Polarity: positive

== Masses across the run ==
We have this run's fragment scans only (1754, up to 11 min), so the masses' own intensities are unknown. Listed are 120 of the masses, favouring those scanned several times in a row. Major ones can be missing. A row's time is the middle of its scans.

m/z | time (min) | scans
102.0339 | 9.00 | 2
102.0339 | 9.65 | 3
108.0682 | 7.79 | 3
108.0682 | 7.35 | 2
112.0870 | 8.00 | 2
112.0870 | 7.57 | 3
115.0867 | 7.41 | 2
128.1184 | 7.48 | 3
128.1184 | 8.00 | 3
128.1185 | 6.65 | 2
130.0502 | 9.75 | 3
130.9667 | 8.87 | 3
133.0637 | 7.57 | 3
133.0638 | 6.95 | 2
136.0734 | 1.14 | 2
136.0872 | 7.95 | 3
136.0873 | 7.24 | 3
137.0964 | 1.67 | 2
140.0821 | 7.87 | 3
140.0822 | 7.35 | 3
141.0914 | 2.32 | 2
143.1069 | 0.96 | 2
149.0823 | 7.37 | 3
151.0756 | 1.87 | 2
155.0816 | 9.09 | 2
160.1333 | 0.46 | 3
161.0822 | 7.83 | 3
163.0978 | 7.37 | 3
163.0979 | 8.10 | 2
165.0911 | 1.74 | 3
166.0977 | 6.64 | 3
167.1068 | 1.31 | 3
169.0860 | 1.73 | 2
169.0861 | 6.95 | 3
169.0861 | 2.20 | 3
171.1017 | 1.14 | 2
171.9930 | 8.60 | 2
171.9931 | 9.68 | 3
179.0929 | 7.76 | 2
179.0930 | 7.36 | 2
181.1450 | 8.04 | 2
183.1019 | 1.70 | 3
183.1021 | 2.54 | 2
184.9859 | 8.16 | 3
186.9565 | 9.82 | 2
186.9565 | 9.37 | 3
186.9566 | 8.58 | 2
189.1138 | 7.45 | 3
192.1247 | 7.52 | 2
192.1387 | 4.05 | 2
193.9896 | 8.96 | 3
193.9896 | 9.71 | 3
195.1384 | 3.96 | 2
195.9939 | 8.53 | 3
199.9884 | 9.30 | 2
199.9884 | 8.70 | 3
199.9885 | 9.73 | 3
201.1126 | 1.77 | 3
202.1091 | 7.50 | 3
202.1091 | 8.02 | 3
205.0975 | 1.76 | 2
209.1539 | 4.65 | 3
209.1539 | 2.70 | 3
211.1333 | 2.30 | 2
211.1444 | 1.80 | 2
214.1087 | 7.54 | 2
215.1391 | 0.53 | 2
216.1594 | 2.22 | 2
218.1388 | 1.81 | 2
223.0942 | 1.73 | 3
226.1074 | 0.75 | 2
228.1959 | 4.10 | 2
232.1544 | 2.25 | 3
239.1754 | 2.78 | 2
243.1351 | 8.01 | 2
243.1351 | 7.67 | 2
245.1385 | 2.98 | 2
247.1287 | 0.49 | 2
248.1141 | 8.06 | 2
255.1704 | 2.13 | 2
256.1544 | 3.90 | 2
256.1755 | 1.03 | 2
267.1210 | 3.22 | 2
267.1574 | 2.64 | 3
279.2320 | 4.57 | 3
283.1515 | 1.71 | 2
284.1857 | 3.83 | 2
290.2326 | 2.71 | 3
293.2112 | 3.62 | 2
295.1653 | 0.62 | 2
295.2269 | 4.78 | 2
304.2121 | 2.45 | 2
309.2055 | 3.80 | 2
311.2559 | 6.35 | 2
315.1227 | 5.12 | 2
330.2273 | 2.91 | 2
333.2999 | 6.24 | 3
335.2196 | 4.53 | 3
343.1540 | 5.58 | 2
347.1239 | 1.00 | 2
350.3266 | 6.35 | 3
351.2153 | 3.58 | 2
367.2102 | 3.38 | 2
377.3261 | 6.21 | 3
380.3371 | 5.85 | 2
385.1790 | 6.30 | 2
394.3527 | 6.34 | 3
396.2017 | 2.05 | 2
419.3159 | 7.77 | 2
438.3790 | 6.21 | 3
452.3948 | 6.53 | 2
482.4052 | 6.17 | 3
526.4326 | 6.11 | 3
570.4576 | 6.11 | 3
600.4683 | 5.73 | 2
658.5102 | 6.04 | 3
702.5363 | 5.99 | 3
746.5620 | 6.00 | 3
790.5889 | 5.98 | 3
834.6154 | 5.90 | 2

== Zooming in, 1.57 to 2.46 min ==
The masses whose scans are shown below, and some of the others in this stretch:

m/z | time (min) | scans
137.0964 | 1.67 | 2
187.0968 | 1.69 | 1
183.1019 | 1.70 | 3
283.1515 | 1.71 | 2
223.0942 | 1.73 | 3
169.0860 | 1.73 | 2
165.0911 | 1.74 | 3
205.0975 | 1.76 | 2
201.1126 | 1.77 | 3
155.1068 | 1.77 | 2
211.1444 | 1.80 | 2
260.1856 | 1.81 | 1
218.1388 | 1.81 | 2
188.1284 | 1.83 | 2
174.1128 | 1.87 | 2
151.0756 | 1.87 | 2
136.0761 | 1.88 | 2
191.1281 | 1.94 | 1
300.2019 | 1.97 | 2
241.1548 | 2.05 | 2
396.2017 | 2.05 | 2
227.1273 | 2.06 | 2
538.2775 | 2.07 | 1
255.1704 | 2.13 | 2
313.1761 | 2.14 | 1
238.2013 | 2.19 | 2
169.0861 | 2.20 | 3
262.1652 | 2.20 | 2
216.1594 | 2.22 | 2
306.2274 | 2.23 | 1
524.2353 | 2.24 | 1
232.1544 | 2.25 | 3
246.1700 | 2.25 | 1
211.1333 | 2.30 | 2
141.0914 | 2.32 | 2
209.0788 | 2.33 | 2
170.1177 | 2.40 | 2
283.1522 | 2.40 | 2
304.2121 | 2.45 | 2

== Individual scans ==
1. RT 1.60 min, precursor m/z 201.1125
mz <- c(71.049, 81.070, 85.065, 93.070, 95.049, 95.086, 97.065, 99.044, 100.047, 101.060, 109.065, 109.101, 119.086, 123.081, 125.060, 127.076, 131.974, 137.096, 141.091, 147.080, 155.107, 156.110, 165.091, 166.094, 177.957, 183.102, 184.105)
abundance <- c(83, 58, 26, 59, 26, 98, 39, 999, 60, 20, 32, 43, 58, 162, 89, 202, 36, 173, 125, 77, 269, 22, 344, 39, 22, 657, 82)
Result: Ion formula C10H17O4+; adduct and structure open. Estimated probability 1.00.
Peak formulas, by exact mass:
183.102 C10H15O3+
165.091 C10H13O2+
155.107 C9H15O2+
147.080 C10H11O+
141.091 C8H13O2+
137.096 C9H13O+
127.076 C7H11O2+
125.060 C7H9O2+
123.081 C8H11O+
119.086 C9H11+
109.101 C8H13+
99.044 C5H7O2+
95.086 C7H11+
93.070 C7H9+
81.070 C6H9+
71.049 C4H7O+

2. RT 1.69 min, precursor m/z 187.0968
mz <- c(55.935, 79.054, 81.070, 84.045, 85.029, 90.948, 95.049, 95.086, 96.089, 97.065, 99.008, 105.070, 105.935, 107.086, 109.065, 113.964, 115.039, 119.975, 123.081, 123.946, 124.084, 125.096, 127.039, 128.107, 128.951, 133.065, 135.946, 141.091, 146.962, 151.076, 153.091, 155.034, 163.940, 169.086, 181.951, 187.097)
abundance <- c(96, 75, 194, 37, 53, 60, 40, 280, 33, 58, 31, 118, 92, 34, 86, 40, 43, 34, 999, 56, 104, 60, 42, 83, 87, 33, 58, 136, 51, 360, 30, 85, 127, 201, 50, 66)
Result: Ion formula C9H15O4+; adduct and structure open. Estimated probability 1.00.
Peak formulas, by exact mass:
187.097 C9H15O4+ precursor
169.086 C9H13O3+
151.076 C9H11O2+
141.091 C8H13O2+
127.039 C6H7O3+
125.096 C8H13O+
123.081 C8H11O+
115.039 C5H7O3+
109.065 C7H9O+
105.070 C8H9+
97.065 C6H9O+
95.086 C7H11+
95.049 C6H7O+
85.029 C4H5O2+
81.070 C6H9+
79.054 C6H7+

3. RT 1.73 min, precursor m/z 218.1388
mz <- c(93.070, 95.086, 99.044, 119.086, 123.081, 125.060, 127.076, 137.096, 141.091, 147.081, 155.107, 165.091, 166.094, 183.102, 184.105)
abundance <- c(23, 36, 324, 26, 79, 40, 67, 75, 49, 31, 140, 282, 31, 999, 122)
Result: C10H20NO4+; most likely C10H16O4 as [M+NH4]+. No structure assigned. Estimated probability 0.99.
Peak formulas, by exact mass:
183.102 C10H15O3+
165.091 C10H13O2+
155.107 C9H15O2+
141.091 C8H13O2+
137.096 C9H13O+
127.076 C7H11O2+
123.081 C8H11O+
99.044 C5H7O2+
Candidates for C10H16O4 [M+NH4]+, with the chance of each:
6,9-dioxo-decanoic acid, CC(=O)CCC(=O)CCCCC(=O)O, p=18%
not listed, p=82%

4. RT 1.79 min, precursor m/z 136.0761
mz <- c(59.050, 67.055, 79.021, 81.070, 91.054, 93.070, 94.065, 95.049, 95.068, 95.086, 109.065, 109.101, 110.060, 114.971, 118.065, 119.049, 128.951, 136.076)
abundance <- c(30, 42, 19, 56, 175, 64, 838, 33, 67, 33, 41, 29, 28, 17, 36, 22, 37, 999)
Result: Ion formula C8H10NO+; adduct and structure open. Estimated probability 1.00.
Peak formulas, by exact mass:
136.076 C8H10NO+ precursor
118.065 C8H8N+
109.065 C7H9O+
94.065 C6H8N+
93.070 C7H9+
91.054 C7H7+
81.070 C6H9+
67.055 C5H7+

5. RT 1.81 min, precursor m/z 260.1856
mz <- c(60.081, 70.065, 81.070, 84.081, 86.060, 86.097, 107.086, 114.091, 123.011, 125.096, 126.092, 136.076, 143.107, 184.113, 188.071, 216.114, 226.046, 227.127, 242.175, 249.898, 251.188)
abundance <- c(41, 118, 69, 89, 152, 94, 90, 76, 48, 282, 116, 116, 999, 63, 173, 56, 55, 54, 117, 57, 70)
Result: Ion formula C13H26NO4+; adduct and structure open. Estimated probability 0.99.
Peak formulas, by exact mass:
242.175 C13H24NO3+
143.107 C8H15O2+
136.076 C8H10NO+
126.092 C7H12NO+
125.096 C8H13O+
114.091 C6H12NO+
107.086 C8H11+
86.097 C5H12N+
86.060 C4H8NO+
84.081 C5H10N+
81.070 C6H9+
70.065 C4H8N+
60.081 C3H10N+

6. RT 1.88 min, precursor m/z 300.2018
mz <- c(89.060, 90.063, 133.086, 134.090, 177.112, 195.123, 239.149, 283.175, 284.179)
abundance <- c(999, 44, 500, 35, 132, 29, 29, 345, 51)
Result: C12H26O7, seen as [M+NH4]+; assigned to Hexaethylene glycol, OCCOCCOCCOCCOCCOCCO. Estimated probability 0.94. Likely class: Organooxygen compounds.
Peak formulas, by exact mass:
283.175 C12H27O7+
133.086 C6H13O3+
89.060 C4H9O2+
Candidates for C12H26O7 [M+NH4]+, with the chance of each:
Hexaethylene glycol, OCCOCCOCCOCCOCCOCCO, p=94%
not listed, p=6%

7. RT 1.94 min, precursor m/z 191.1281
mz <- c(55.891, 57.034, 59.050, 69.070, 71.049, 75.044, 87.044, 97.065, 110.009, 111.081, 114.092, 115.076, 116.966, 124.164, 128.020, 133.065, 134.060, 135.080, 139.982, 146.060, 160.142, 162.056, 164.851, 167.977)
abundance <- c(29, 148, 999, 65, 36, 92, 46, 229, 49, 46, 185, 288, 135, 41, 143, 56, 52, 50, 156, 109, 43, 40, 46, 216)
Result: C9H19O4+; most likely C9H18O4 as [M+H]+. No structure assigned. Estimated probability 0.81.
Peak formulas, by exact mass:
115.076 C6H11O2+
111.081 C7H11O+
97.065 C6H9O+
87.044 C4H7O2+
75.044 C3H7O2+
69.070 C5H9+
59.050 C3H7O+
57.034 C3H5O+

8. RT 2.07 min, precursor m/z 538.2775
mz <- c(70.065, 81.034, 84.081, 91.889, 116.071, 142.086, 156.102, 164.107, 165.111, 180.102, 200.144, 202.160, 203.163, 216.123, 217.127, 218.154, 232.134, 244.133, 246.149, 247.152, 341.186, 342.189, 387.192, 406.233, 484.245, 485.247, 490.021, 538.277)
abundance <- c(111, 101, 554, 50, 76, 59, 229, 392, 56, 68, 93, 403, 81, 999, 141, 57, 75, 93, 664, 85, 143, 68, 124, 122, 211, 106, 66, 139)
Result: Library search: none. Formula candidates: C26H40N3O9+, score 0.10. Neutral losses: 3 H2O to 484.245. Small ions: 164.107 C10H14NO+, 156.102 C8H14NO2+, 142.086 C7H12NO2+, 116.071 C5H10NO2+, 84.081 C5H10N+, 81.034 C5H5O+, 70.065 C4H8N+. Possible markers: 84.081 (lysine or pipecolate immonium).

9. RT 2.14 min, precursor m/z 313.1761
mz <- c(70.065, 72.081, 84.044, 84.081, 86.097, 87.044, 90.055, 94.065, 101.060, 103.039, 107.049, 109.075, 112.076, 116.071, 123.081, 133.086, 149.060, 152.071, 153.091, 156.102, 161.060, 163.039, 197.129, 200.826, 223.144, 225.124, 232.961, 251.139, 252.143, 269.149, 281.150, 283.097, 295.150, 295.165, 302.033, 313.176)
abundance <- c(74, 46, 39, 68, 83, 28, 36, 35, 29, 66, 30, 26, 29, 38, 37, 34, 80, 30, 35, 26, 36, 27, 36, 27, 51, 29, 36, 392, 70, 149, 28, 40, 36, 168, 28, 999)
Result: Ion formula probably C15H25N2O5+. This scan alone may not settle the call. Estimated probability 0.88.
Peak formulas, by exact mass:
313.176 C15H25N2O5+ precursor
295.165 C15H23N2O4+
281.150 C14H21N2O4+
269.149 C13H21N2O4+
251.139 C13H19N2O3+
225.124 C11H17N2O3+
223.144 C12H19N2O2+
197.129 C10H17N2O2+
163.039 C9H7O3+
161.060 C10H9O2+
156.102 C8H14NO2+
153.091 C9H13O2+
152.071 C8H10NO2+
149.060 C9H9O2+
133.086 C6H13O3+
123.081 C8H11O+
116.071 C5H10NO2+
112.076 C6H10NO+
109.075 C6H9N2+
107.049 C7H7O+
103.039 C4H7O3+
101.060 C5H9O2+
94.065 C6H8N+
90.055 C3H8NO2+
87.044 C4H7O2+
86.097 C5H12N+
84.081 C5H10N+
84.044 C4H6NO+
72.081 C4H10N+
70.065 C4H8N+

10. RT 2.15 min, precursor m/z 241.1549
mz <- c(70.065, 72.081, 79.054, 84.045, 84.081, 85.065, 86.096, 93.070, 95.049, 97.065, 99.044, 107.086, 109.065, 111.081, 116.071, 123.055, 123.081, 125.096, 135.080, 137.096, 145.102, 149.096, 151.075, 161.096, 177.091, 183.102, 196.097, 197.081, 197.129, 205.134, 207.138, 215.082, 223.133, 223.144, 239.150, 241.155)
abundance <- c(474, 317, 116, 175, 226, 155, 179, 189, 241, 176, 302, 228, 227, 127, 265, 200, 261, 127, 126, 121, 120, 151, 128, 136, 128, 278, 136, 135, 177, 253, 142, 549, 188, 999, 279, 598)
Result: Ion formula probably C12H21N2O3+. Estimated probability 0.86.
Peak formulas, by exact mass:
223.144 C12H19N2O2+
205.134 C12H17N2O+
197.129 C10H17N2O2+
196.097 C10H14NO3+
183.102 C10H15O3+
177.091 C11H13O2+
161.096 C11H13O+
151.075 C9H11O2+
149.096 C10H13O+
145.102 C11H13+
137.096 C9H13O+
135.080 C9H11O+
125.096 C8H13O+
123.081 C8H11O+
123.055 C6H7N2O+
116.071 C5H10NO2+
111.081 C7H11O+
109.065 C7H9O+
107.086 C8H11+
99.044 C5H7O2+
97.065 C6H9O+
95.049 C6H7O+
93.070 C7H9+
86.096 C5H12N+
85.065 C5H9O+
84.081 C5H10N+
84.045 C4H6NO+
79.054 C6H7+
72.081 C4H10N+
70.065 C4H8N+

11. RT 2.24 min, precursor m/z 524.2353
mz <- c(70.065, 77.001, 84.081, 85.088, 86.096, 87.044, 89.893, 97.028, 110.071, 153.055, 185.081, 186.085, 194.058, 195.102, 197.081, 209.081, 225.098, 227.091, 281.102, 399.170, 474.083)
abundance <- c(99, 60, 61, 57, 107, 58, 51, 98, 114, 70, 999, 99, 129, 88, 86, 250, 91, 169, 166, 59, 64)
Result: C22H38NO13+; most likely C22H34O13 as [M+NH4]+. No structure assigned. Estimated probability 0.95. Likely class: Organooxygen compounds.
Peak formulas, by exact mass:
281.102 C14H17O6+
227.091 C11H15O5+
225.098 C8H17O7+
209.081 C11H13O4+
197.081 C10H13O4+
195.102 C11H15O3+
194.058 C10H10O4+•
185.081 C9H13O4+
153.055 C8H9O3+
97.028 C5H5O2+
87.044 C4H7O2+

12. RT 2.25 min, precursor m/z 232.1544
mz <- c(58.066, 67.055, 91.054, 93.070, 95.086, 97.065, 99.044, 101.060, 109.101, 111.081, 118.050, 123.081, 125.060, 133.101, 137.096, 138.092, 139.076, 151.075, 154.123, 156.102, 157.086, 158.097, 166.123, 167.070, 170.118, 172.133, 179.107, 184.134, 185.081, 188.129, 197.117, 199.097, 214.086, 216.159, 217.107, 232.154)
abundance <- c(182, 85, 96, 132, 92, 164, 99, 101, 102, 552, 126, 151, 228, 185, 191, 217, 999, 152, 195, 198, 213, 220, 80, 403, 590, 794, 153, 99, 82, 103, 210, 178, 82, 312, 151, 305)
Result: Ion formula C11H22NO4+; adduct and structure open. Estimated probability 1.00.
Peak formulas, by exact mass:
232.154 C11H22NO4+ precursor
197.117 C11H17O3+
188.129 C9H18NO3+
184.134 C10H18NO2+
179.107 C11H15O2+
172.133 C9H18NO2+
170.118 C9H16NO2+
166.123 C10H16NO+
157.086 C8H13O3+
156.102 C8H14NO2+
154.123 C9H16NO+
151.075 C9H11O2+
139.076 C8H11O2+
137.096 C9H13O+
133.101 C10H13+
125.060 C7H9O2+
123.081 C8H11O+
111.081 C7H11O+
109.101 C8H13+
101.060 C5H9O2+
99.044 C5H7O2+
97.065 C6H9O+
95.086 C7H11+
93.070 C7H9+
91.054 C7H7+
67.055 C5H7+

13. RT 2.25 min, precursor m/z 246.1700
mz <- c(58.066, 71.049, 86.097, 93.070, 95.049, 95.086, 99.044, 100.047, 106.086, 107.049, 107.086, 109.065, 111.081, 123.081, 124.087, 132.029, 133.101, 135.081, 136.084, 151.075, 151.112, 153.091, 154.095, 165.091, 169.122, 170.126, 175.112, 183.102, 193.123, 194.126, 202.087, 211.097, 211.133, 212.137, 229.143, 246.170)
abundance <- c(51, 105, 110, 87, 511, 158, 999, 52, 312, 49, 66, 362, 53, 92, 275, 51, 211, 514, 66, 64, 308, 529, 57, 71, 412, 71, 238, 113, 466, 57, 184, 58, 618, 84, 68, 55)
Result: Ion formula C12H24NO4+; adduct and structure open. Estimated probability 1.00.
Peak formulas, by exact mass:
246.170 C12H24NO4+ precursor
229.143 C12H21O4+
211.133 C12H19O3+
193.123 C12H17O2+
183.102 C10H15O3+
175.112 C12H15O+
169.122 C10H17O2+
165.091 C10H13O2+
153.091 C9H13O2+
151.112 C10H15O+
151.075 C9H11O2+
135.081 C9H11O+
133.101 C10H13+
123.081 C8H11O+
111.081 C7H11O+
109.065 C7H9O+
107.086 C8H11+
107.049 C7H7O+
99.044 C5H7O2+
95.086 C7H11+
95.049 C6H7O+
93.070 C7H9+
71.049 C4H7O+

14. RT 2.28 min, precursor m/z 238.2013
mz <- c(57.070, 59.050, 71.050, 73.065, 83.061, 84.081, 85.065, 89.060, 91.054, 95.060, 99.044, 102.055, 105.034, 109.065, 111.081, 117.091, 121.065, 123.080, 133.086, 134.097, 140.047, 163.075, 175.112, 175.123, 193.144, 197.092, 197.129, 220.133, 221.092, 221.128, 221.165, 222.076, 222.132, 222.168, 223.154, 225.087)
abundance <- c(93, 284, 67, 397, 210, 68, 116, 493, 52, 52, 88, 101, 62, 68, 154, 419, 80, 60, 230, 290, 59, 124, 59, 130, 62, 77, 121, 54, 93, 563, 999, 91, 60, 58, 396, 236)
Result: Ion formula probably C11H28NO4+. This scan alone may not settle the call. Some main peaks are unassigned, so the spectrum may be mixed.

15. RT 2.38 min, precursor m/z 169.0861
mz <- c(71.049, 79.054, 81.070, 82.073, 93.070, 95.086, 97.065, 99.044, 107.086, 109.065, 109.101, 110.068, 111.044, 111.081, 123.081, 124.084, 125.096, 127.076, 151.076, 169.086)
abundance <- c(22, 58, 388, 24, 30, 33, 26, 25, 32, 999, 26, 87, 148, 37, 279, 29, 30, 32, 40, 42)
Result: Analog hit: 4-hydroxy-3-methylbenzoic acid | Cc1cc(C(=O)O)ccc1O | [M+H]+ | delta +16.0313 | +CH4. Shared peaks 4, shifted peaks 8. Formula C9H12O3, [M+H]+. Treat the relationship as a lead only.
Peak formulas, by exact mass:
169.086 C9H13O3+ precursor
151.076 C9H11O2+
127.076 C7H11O2+
125.096 C8H13O+
123.081 C8H11O+
111.081 C7H11O+
111.044 C6H7O2+
109.065 C7H9O+
107.086 C8H11+
95.086 C7H11+
93.070 C7H9+
81.070 C6H9+
79.054 C6H7+
71.049 C4H7O+

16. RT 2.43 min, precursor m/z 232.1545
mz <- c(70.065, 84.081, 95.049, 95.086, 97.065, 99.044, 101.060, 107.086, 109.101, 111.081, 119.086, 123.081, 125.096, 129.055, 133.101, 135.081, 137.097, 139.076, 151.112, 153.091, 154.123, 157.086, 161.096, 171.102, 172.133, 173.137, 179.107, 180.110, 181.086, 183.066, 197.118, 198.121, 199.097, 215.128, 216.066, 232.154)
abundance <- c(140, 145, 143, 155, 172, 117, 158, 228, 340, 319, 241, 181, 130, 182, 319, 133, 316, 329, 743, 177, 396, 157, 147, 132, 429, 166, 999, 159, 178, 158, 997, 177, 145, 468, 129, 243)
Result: Ion formula C11H22NO4+; adduct and structure open. Estimated probability 1.00.
Peak formulas, by exact mass:
232.154 C11H22NO4+ precursor
215.128 C11H19O4+
197.118 C11H17O3+
179.107 C11H15O2+
172.133 C9H18NO2+
171.102 C9H15O3+
161.096 C11H13O+
157.086 C8H13O3+
154.123 C9H16NO+
153.091 C9H13O2+
151.112 C10H15O+
139.076 C8H11O2+
137.097 C9H13O+
135.081 C9H11O+
133.101 C10H13+
129.055 C6H9O3+
125.096 C8H13O+
123.081 C8H11O+
119.086 C9H11+
111.081 C7H11O+
109.101 C8H13+
107.086 C8H11+
101.060 C5H9O2+
99.044 C5H7O2+
97.065 C6H9O+
95.086 C7H11+
95.049 C6H7O+

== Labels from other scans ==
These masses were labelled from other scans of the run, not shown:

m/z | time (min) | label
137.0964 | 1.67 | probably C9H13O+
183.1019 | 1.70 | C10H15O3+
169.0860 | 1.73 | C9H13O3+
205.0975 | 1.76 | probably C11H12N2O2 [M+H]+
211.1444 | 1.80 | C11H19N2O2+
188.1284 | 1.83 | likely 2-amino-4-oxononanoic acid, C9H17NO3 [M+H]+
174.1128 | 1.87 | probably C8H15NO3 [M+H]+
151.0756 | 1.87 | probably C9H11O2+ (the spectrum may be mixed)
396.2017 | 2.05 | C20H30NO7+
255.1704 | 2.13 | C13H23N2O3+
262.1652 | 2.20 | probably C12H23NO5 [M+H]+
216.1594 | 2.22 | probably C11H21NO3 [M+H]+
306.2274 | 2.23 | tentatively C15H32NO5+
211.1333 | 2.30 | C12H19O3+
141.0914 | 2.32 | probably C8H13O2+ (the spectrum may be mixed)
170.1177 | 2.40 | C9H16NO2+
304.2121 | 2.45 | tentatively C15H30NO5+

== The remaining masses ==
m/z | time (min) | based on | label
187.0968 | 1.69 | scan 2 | C9H15O4+
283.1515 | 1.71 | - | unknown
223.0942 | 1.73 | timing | probably [M+Na]+ of the molecule that gives 218.1388 (C10H16O4)
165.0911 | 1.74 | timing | probably [M+H-2H2O]+ of the molecule that gives 218.1388 (C10H16O4)
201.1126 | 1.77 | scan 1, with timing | probably [M+H]+ of the molecule that gives 218.1388 (C10H16O4)
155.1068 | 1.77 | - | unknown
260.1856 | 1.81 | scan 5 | C13H26NO4+
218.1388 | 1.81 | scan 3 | probably C10H16O4 [M+NH4]+
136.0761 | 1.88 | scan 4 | C8H10NO+
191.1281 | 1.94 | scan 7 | probably C9H18O4 [M+H]+
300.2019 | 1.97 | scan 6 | Hexaethylene glycol, C12H26O7 [M+NH4]+, usually a lab contaminant
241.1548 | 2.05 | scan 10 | tentatively C12H21N2O3+
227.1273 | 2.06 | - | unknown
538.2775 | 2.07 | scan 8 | unknown
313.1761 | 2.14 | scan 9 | tentatively C15H25N2O5+
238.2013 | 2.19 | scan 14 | tentatively C11H28NO4+ (the spectrum may be mixed)
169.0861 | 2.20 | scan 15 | probably C9H12O3 [M+H]+
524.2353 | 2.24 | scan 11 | probably C22H34O13 [M+NH4]+
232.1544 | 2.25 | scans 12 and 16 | C11H22NO4+
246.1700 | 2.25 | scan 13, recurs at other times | C12H24NO4+ (perhaps background, or a peak's tail)
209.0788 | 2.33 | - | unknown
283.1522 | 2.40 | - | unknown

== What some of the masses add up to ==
- At 1.81 min, 4 masses probably come from one molecule, C10H16O4: 218.1388 [M+NH4]+, 201.1126 [M+H]+, 223.0942 [M+Na]+ and 165.0911 [M+H-2H2O]+.